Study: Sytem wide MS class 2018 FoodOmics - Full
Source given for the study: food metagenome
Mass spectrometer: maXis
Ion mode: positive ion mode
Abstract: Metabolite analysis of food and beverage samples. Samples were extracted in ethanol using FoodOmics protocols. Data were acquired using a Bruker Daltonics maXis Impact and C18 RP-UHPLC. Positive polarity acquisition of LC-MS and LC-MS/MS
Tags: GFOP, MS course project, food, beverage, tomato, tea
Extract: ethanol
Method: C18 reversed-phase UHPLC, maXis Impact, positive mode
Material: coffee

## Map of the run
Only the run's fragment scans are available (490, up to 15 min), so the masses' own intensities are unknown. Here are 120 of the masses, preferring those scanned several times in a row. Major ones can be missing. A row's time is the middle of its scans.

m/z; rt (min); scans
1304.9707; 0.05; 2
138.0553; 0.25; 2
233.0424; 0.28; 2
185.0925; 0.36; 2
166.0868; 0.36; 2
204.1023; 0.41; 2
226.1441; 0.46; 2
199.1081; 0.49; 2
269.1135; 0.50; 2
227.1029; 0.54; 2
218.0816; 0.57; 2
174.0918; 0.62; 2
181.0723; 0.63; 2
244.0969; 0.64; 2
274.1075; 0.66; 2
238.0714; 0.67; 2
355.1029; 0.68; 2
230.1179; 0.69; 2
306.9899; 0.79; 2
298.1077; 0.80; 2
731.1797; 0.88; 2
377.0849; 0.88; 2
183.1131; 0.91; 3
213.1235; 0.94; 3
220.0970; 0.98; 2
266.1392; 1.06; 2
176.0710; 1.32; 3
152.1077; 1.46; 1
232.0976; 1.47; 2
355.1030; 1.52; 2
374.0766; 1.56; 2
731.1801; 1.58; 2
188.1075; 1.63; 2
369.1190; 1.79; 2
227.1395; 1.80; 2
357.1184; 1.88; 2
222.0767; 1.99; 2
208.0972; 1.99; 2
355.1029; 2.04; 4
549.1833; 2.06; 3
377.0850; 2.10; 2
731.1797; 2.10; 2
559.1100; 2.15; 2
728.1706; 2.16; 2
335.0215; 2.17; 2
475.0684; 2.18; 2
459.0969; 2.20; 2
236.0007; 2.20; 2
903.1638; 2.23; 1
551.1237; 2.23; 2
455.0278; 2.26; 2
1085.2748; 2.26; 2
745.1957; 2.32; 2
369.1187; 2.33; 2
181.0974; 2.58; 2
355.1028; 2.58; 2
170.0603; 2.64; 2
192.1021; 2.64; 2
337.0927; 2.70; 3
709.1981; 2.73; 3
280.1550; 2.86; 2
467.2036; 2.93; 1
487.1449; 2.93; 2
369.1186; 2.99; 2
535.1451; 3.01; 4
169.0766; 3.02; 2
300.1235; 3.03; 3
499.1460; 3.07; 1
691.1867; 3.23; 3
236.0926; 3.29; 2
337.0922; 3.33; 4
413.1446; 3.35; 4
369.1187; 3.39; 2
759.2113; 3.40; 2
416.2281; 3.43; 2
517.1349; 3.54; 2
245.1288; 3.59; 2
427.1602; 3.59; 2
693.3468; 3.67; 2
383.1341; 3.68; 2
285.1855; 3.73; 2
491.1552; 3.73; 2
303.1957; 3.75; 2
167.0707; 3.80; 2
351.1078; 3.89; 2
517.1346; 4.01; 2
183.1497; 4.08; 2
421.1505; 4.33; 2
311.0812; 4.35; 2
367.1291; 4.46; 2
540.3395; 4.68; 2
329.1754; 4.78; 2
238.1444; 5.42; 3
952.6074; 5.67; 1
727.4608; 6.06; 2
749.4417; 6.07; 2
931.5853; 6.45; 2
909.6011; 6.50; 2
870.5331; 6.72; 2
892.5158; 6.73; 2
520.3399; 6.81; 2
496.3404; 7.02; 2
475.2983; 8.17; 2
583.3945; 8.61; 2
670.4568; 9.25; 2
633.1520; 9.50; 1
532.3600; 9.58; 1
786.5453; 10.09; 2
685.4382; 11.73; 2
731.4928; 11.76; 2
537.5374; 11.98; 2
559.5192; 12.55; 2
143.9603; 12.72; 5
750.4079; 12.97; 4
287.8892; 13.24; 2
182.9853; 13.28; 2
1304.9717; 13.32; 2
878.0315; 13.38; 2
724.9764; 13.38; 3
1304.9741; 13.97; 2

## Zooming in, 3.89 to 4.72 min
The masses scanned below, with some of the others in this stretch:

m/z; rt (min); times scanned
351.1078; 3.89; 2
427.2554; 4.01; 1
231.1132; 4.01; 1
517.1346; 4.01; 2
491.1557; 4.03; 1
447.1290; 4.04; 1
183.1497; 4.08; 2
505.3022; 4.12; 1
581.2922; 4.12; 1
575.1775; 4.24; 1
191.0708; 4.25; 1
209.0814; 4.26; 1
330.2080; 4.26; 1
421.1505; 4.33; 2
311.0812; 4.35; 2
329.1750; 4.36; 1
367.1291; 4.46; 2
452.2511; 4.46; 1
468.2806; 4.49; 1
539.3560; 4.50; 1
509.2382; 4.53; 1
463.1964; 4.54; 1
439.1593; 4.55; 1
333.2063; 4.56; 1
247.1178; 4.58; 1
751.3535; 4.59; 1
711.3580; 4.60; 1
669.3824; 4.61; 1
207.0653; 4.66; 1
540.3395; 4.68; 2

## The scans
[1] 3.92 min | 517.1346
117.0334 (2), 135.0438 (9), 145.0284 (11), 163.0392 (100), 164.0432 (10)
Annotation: Isochlorogenic acid A, O=C(C=Cc1ccc(O)c(O)c1)OC1CC(O)(C(=O)O)CC(OC(=O)C=Cc2ccc(O)c(O)c2)C1O or a close isomer (C25H24O12, [M+H]+). Likely class: Organooxygen compounds.
Structure candidates for C25H24O12 [M+H]+, most likely first:
Isochlorogenic acid A, O=C(C=Cc1ccc(O)c(O)c1)OC1CC(O)(C(=O)O)CC(OC(=O)C=Cc2ccc(O)c(O)c2)C1O: 0.42
3,4-di-O-caffeoylquinic acid, O=C(C=Cc1ccc(O)c(O)c1)OC1CC(O)(C(=O)O)CC(O)C1OC(=O)C=Cc1ccc(O)c(O)c1: 0.17
Cynarin, O=C(C=Cc1ccc(O)c(O)c1)OC1CC(OC(=O)C=Cc2ccc(O)c(O)c2)(C(=O)O)CC(O)C1O: 0.13
1,4-Dicaffeoylquinic acid, O=C(C=Cc1ccc(O)c(O)c1)OC1C(O)CC(OC(=O)C=Cc2ccc(O)c(O)c2)(C(=O)O)CC1O: 0.06
something else: 0.22
Peak formulas, by exact mass:
145.0284 C9H5O2+
135.0438 C8H7O2+

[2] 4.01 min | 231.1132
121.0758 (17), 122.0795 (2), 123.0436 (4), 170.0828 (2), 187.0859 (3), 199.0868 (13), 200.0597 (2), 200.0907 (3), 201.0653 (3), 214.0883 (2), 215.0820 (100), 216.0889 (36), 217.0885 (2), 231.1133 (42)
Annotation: Likely formula C13H14N2O2 ([M+H]+, ion C13H15N2O2+).
Structure candidates for C13H14N2O2 [M+H]+, most likely first:
2-methoxy-4-[(E)-2-(5-methyl-1H-pyrazol-3-yl)ethenyl]phenol, COc1cc(C=Cc2cc(C)[nH]n2)ccc1O: 0.08
3-methoxy-4-[(E)-2-(5-methyl-1H-pyrazol-3-yl)ethenyl]phenol, COc1cc(O)ccc1C=Cc1cc(C)[nH]n1: 0.05
2-methoxy-5-[2-(5-methyl-1H-pyrazol-3-yl)ethenyl]phenol, COc1ccc(C=Cc2cc(C)[nH]n2)cc1O: 0.04
something else: 0.83
Peak formulas, by exact mass:
231.1133 C13H15N2O2+ precursor
215.0820 C12H11N2O2+ loss of CH4
199.0868 C12H11N2O+ loss of CH4O
121.0758 C7H9N2+ loss of C6H6O2

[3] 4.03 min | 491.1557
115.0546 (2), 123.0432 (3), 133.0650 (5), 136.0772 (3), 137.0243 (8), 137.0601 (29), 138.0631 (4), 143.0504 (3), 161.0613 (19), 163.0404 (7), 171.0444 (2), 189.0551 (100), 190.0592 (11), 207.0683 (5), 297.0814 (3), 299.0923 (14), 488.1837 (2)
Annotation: Ion formula probably C24H27O11+.
Peak formulas, by exact mass:
299.0923 C17H15O5+ loss of C7H12O6
189.0551 C11H9O3+
137.0601 C8H9O2+
137.0243 C7H5O3+
133.0650 C9H9O+

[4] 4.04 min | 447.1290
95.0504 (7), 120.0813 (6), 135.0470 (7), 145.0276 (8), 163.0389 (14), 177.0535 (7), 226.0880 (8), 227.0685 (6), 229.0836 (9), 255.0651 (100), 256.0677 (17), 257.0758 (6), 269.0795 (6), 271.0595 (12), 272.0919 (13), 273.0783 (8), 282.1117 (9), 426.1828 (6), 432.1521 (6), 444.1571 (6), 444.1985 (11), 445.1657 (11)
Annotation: Ion formula probably C22H23O10+. This scan alone may not settle the call.
Peak formulas, by exact mass:
255.0651 C15H11O4+ loss of C7H12O6

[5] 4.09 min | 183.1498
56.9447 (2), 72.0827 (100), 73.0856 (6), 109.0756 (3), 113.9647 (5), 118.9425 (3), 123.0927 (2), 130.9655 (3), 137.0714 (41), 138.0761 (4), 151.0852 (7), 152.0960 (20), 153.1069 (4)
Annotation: Composition C10H19N2O+; not identified further. This scan alone may not settle the call. Much of the strong signal is not assigned to this ion.

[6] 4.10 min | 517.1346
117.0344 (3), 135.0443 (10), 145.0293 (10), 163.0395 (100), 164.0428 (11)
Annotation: Isochlorogenic acid A, O=C(C=Cc1ccc(O)c(O)c1)OC1CC(O)(C(=O)O)CC(OC(=O)C=Cc2ccc(O)c(O)c2)C1O or a close isomer (C25H24O12, [M+H]+). Likely class: Organooxygen compounds.
Structure candidates for C25H24O12 [M+H]+, most likely first:
Isochlorogenic acid A, O=C(C=Cc1ccc(O)c(O)c1)OC1CC(O)(C(=O)O)CC(OC(=O)C=Cc2ccc(O)c(O)c2)C1O: 0.42
3,4-di-O-caffeoylquinic acid, O=C(C=Cc1ccc(O)c(O)c1)OC1CC(O)(C(=O)O)CC(O)C1OC(=O)C=Cc1ccc(O)c(O)c1: 0.17
Cynarin, O=C(C=Cc1ccc(O)c(O)c1)OC1CC(OC(=O)C=Cc2ccc(O)c(O)c2)(C(=O)O)CC(O)C1O: 0.13
1,4-Dicaffeoylquinic acid, O=C(C=Cc1ccc(O)c(O)c1)OC1C(O)CC(OC(=O)C=Cc2ccc(O)c(O)c2)(C(=O)O)CC1O: 0.06
something else: 0.22
Peak formulas, by exact mass:
145.0293 C9H5O2+
135.0443 C8H7O2+

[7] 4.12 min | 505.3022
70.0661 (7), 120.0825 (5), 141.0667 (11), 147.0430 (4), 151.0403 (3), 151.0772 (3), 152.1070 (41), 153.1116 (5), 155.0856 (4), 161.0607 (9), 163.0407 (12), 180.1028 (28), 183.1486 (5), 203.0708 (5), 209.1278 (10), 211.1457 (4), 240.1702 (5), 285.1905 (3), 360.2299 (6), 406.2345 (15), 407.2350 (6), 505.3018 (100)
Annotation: By mass alone: 155.0856 C12H11+, 141.0667 C6H9N2O2+.

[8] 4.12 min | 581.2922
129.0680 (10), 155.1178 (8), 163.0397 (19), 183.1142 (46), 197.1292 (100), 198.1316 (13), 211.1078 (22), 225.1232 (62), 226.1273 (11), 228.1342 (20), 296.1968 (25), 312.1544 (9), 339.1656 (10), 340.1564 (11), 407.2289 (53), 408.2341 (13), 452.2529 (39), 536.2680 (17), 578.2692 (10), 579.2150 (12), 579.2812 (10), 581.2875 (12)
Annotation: Ion formula probably C26H41N6O9+.
Peak formulas, by exact mass:
452.2529 C21H34N5O6+ loss of C5H7NO3
340.1564 C20H22NO4+
339.1656 C14H27O9+
296.1968 C15H26N3O3+
228.1342 C10H18N3O3+
225.1232 C11H17N2O3+
211.1078 C10H15N2O3+
197.1292 C10H17N2O2+
183.1142 C9H15N2O2+
155.1178 C8H15N2O+

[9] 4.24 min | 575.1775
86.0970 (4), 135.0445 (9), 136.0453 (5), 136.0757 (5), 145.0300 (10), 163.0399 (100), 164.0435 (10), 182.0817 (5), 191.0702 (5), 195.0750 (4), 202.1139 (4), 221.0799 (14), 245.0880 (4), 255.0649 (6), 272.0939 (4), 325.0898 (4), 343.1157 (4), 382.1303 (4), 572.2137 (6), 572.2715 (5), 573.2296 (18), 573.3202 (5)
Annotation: Likely formula C28H30O13 ([M+H]+, ion C28H31O13+). This scan alone may not settle the call.
Peak formulas, by exact mass:
255.0649 C15H11O4+
191.0702 C11H11O3+
135.0445 C8H7O2+

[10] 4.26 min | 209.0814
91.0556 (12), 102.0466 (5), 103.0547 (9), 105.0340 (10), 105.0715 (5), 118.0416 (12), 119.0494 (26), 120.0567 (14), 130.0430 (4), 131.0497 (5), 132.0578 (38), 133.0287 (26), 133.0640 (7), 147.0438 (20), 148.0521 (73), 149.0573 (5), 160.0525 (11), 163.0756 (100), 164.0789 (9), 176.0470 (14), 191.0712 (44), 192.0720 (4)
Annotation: [M+H]+, C11H12O4, COc1ccc(C=CC(=O)O)cc1OC, 3,4-Dimethoxycinnamic acid [level 2]. Class: Phenylpropanoids and polyketides / Cinnamic acids and derivatives.
Peak formulas, by exact mass:
191.0712 C11H11O3+ loss of H2O
176.0470 C10H8O3+•
163.0756 C10H11O2+ loss of CH2O2
160.0525 C10H8O2+•
148.0521 C9H8O2+•
147.0438 C9H7O2+ coumaroyl acylium
133.0287 C8H5O2+ loss of C3H8O2
132.0578 C9H8O+•
131.0497 C9H7O+ loss of C2H6O3
120.0567 C8H8O+•
119.0494 C8H7O+ loss of C3H6O3
118.0416 C8H6O+•
105.0340 C7H5O+ loss of C4H8O3
103.0547 C8H7+ loss of C3H6O4

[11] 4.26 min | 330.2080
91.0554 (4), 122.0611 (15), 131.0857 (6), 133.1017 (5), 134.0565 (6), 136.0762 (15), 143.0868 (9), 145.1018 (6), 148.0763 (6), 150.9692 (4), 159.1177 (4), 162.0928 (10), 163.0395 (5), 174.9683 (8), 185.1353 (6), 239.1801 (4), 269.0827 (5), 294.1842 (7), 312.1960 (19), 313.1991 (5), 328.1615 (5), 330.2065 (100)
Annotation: By mass alone: 159.1177 C12H15+, 145.1018 C11H13+, 136.0762 C8H10NO+, 133.1017 C10H13+, 131.0857 C10H11+.

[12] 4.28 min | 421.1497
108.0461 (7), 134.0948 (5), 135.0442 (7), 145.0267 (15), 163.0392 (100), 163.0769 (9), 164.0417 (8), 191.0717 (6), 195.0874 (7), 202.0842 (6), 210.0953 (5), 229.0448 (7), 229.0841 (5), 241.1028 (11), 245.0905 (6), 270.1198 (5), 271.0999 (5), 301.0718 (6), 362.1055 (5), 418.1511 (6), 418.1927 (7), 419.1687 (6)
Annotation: Ion formula probably C21H25O9+. This ion alone may not settle the call.
Peak formulas, by exact mass:
301.0718 C16H13O6+ loss of C5H12O3
241.1028 C19H13+
195.0874 C7H15O6+
191.0717 C11H11O3+
135.0442 C8H7O2+

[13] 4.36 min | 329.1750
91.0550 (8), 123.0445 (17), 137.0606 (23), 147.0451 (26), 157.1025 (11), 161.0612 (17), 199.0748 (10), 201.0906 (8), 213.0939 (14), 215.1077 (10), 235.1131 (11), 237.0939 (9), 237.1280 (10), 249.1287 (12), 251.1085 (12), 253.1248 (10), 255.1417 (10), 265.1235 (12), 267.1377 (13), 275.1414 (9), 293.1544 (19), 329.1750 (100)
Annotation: Likely formula C20H24O4 ([M+H]+, ion C20H25O4+).
Peak formulas, by exact mass:
329.1750 C20H25O4+ precursor
293.1544 C20H21O2+ loss of 2 H2O
267.1377 C18H19O2+ loss of C2H6O2
265.1235 C18H17O2+
249.1287 C18H17O+
237.1280 C17H17O+ loss of C3H8O3
235.1131 C17H15O+
215.1077 C14H15O2+ loss of C6H10O2
201.0906 C13H13O2+ loss of C7H12O2
157.1025 C12H13+ loss of C8H12O4
147.0451 C9H7O2+ loss of C11H18O2
137.0606 C8H9O2+ loss of C12H16O2
123.0445 C7H7O2+
91.0550 C7H7+

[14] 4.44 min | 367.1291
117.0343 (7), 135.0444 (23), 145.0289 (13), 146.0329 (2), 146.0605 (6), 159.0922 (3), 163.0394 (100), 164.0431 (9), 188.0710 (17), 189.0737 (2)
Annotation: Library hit: N-Caffeoyltryptophan; C20H18N2O5; [M+H]+; N(C(=O)C=Cc1ccc(O)c(O)c1)C(Cc1c[nH]c2ccccc12)C(=O)O. Class: Carboxylic acids and derivatives.
Peak formulas, by exact mass:
188.0710 C11H10NO2+ (*C(Cc1c[nH]c2ccccc12)C(=O)O)
159.0922 C10H11N2+ tryptophan immonium
146.0605 C9H8NO+
145.0289 C9H5O2+
135.0444 C8H7O2+ (*C=Cc1ccc(O)c(O)c1)
117.0343 C8H5O+

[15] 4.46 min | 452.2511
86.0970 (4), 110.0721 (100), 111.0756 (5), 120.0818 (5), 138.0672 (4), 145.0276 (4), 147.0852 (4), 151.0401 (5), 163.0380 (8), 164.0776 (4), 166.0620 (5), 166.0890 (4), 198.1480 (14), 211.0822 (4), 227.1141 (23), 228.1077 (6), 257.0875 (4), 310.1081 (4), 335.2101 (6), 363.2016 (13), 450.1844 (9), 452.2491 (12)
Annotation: Ion formula probably C20H38NO10+. This spectrum alone may not be enough to confirm it.
Peak formulas, by exact mass:
452.2491 C20H38NO10+ precursor
363.2016 C17H31O8+ loss of C3H7NO2
257.0875 C8H17O9+ loss of C12H21NO
228.1077 C7H18NO7+
227.1141 C8H19O7+
151.0401 C8H7O3+

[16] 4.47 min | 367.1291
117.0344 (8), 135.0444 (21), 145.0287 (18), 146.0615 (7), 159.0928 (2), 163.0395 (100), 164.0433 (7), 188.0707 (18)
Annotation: [M+H]+, C20H18N2O5, O=C(C=Cc1ccc(O)c(O)c1)NC(Cc1c[nH]c2ccccc12)C(=O)O, N-Caffeoyltryptophan [level 2]. Compound class: Organic acids and derivatives > Carboxylic acids and derivatives.
Peak formulas, by exact mass:
188.0707 C11H10NO2+ (*C(Cc1c[nH]c2ccccc12)C(=O)O)
159.0928 C10H11N2+ tryptophan immonium
146.0615 C9H8NO+
145.0287 C9H5O2+
135.0444 C8H7O2+ (*C=Cc1ccc(O)c(O)c1)
117.0344 C8H5O+

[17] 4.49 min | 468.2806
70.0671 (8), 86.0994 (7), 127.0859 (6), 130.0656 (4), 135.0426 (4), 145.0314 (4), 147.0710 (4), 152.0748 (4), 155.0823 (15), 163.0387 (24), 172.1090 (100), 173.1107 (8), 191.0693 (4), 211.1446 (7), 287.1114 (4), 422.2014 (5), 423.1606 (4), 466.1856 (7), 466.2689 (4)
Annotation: Ion formula probably C22H38N5O6+.
Peak formulas, by exact mass:
211.1446 C11H19N2O2+
172.1090 C7H14N3O2+
155.0823 C7H11N2O2+

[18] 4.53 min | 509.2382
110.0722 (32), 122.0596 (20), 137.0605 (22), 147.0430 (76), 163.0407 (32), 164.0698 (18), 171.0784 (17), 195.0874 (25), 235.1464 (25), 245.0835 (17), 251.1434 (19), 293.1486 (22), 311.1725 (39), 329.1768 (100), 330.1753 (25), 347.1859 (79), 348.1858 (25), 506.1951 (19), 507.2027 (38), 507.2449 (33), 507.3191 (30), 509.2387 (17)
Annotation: Neutral losses: C6H10O5 to 347.1859. By mass alone: 137.0605 C8H9O2+.

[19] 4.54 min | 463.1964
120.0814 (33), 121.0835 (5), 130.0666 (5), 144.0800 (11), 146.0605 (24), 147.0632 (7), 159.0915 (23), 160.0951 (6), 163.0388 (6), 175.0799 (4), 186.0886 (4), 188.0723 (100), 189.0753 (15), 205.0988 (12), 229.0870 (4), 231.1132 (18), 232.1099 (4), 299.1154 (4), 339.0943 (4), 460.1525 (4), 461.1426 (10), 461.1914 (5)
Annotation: By mass alone: 159.0915 C10H11N2+, 120.0814 C8H10N+.

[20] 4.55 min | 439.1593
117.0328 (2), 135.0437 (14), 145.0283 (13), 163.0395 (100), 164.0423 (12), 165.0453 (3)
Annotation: Likely formula C21H26O10 ([M+H]+, ion C21H27O10+).
Peak formulas, by exact mass:
145.0283 C9H5O2+
135.0437 C8H7O2+

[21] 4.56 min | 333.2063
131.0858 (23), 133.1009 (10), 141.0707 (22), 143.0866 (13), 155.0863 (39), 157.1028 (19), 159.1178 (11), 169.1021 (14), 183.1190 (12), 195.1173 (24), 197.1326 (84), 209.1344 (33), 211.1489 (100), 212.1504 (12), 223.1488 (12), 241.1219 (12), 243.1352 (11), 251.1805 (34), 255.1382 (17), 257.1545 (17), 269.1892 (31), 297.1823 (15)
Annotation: Likely formula C20H28O4 ([M+H]+, ion C20H29O4+).
Structure candidates for C20H28O4 [M+H]+, most likely first:
CC(C)(O)c1ccc2c(c1)C(O)CC1C(C)(C(=O)O)CCCC21C: 0.15
CC12CCC3C(C(C(=O)O)C=C4CC(O)CCC43C)C1CCC2=O: 0.04
something else: 0.81
Peak formulas, by exact mass:
257.1545 C17H21O2+ loss of C3H8O2
255.1382 C17H19O2+
251.1805 C19H23+
223.1488 C17H19+
211.1489 C16H19+ loss of C4H10O4
197.1326 C15H17+ loss of C5H12O4
169.1021 C13H13+ loss of C7H16O4
159.1178 C12H15+ loss of C8H14O4
155.0863 C12H11+ loss of C8H18O4
143.0866 C11H11+ loss of C9H18O4
141.0707 C11H9+ loss of C9H20O4
133.1009 C10H13+
131.0858 C10H11+

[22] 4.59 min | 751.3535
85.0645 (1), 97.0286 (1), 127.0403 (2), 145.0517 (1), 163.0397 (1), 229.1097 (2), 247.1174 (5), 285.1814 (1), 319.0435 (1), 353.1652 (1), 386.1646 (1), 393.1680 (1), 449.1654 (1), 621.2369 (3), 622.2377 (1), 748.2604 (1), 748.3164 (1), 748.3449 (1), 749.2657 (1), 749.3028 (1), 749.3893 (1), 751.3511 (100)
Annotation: Ion formula probably C36H56NaO15+. This scan alone may not settle the call.

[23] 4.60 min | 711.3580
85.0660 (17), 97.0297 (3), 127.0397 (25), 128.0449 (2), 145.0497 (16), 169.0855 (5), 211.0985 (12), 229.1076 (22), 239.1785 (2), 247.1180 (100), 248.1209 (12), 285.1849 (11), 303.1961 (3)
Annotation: Ion formula probably C36H55O14+.
Peak formulas, by exact mass:
285.1849 C19H25O2+
247.1180 C11H19O6+
229.1076 C11H17O5+
169.0855 C9H13O3+
145.0497 C6H9O4+
127.0397 C6H7O3+
85.0660 C5H9O+

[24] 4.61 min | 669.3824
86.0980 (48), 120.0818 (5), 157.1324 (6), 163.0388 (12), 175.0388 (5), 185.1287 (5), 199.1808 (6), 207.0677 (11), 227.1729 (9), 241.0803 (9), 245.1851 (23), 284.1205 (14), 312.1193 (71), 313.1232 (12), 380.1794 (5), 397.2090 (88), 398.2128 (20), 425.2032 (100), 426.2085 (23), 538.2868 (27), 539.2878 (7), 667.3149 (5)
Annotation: Likely formula C31H52N6O10 ([M+H]+, ion C31H53N6O10+).
Peak formulas, by exact mass:
538.2868 C25H40N5O8+ loss of C6H13NO2
425.2032 C19H29N4O7+
380.1794 C13H26N5O8+
312.1193 C13H18N3O6+
284.1205 C7H18N5O7+
207.0677 C12H7N4+
199.1808 C11H23N2O+
185.1287 C9H17N2O2+
175.0388 C10H7O3+
120.0818 C8H10N+

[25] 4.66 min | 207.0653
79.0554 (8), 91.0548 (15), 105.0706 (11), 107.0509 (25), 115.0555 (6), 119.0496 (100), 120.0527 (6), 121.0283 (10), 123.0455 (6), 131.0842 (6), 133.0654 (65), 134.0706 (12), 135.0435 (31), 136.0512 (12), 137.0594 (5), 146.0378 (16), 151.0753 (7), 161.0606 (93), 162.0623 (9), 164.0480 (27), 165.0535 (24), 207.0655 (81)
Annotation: Likely formula C11H10O4 ([M+H]+, ion C11H11O4+).
Peak formulas, by exact mass:
207.0655 C11H11O4+ precursor
164.0480 C9H8O3+•
161.0606 C10H9O2+ loss of CH2O2
151.0753 C9H11O2+ loss of C2O2
137.0594 C8H9O2+ loss of C3H2O2
135.0435 C8H7O2+ loss of C3H4O2
133.0654 C9H9O+ loss of C2H2O3
121.0283 C7H5O2+ loss of C4H6O2
119.0496 C8H7O+ loss of C3H4O3
115.0555 C9H7+ loss of C2H4O4
105.0706 C8H9+ loss of C3H2O4
91.0548 C7H7+ loss of C4H4O4
79.0554 C6H7+ loss of C5H4O4

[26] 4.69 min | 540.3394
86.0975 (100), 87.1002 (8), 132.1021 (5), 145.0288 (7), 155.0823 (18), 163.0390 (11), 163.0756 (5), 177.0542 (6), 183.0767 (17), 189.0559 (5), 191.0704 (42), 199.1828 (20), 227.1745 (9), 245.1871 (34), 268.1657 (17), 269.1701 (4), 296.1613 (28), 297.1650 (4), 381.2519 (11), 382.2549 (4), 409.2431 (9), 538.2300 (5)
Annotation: Likely formula C26H45N5O7 ([M+H]+, ion C26H46N5O7+).
Peak formulas, by exact mass:
296.1613 C14H22N3O4+
268.1657 C13H22N3O3+
245.1871 C12H25N2O3+
191.0704 C11H11O3+
189.0559 C11H9O3+
183.0767 C8H11N2O3+
163.0756 C10H11O2+
155.0823 C7H11N2O2+
145.0288 C9H5O2+
132.1021 C6H14NO2+
86.0975 C5H12N+

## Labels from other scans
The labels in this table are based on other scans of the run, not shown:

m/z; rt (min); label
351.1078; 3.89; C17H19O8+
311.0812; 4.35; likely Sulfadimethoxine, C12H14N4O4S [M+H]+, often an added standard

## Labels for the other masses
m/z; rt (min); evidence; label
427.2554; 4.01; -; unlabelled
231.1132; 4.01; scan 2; probably C13H14N2O2 [M+H]+
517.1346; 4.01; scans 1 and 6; Isochlorogenic acid A or an isomer, C25H24O12 [M+H]+
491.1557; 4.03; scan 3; tentatively C24H27O11+
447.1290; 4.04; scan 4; tentatively C22H23O10+
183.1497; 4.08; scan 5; probably C10H19N2O+ (the spectrum may be mixed)
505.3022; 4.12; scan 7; unlabelled
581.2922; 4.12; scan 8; tentatively C26H41N6O9+
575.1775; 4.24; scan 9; probably C28H30O13 [M+H]+
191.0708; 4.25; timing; probably [M+H-H2O]+ of the molecule that gives 209.0814 (putatively 3,4-Dimethoxycinnamic acid)
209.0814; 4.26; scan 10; putatively 3,4-Dimethoxycinnamic acid, C11H12O4 [M+H]+
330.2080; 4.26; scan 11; unlabelled
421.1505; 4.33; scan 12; tentatively C21H25O9+
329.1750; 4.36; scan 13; probably C20H24O4 [M+H]+
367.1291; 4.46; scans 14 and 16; putatively N-Caffeoyltryptophan, C20H18N2O5 [M+H]+
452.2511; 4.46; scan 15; tentatively C20H38NO10+
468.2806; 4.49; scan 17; tentatively C22H38N5O6+
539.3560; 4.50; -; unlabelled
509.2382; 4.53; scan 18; unlabelled
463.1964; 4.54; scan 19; unlabelled
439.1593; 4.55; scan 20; probably C21H26O10 [M+H]+
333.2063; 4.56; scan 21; probably C20H28O4 [M+H]+
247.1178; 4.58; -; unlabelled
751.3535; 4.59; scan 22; tentatively C36H56NaO15+
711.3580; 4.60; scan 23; tentatively C36H55O14+
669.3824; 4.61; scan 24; probably C31H52N6O10 [M+H]+
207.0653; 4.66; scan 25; probably C11H10O4 [M+H]+
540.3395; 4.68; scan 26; probably C26H45N5O7 [M+H]+

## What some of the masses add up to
- At 4.26 min, 2 masses probably come from one molecule, putatively 3,4-Dimethoxycinnamic acid (C11H12O4): 209.0814 [M+H]+ and 191.0708 [M+H-H2O]+.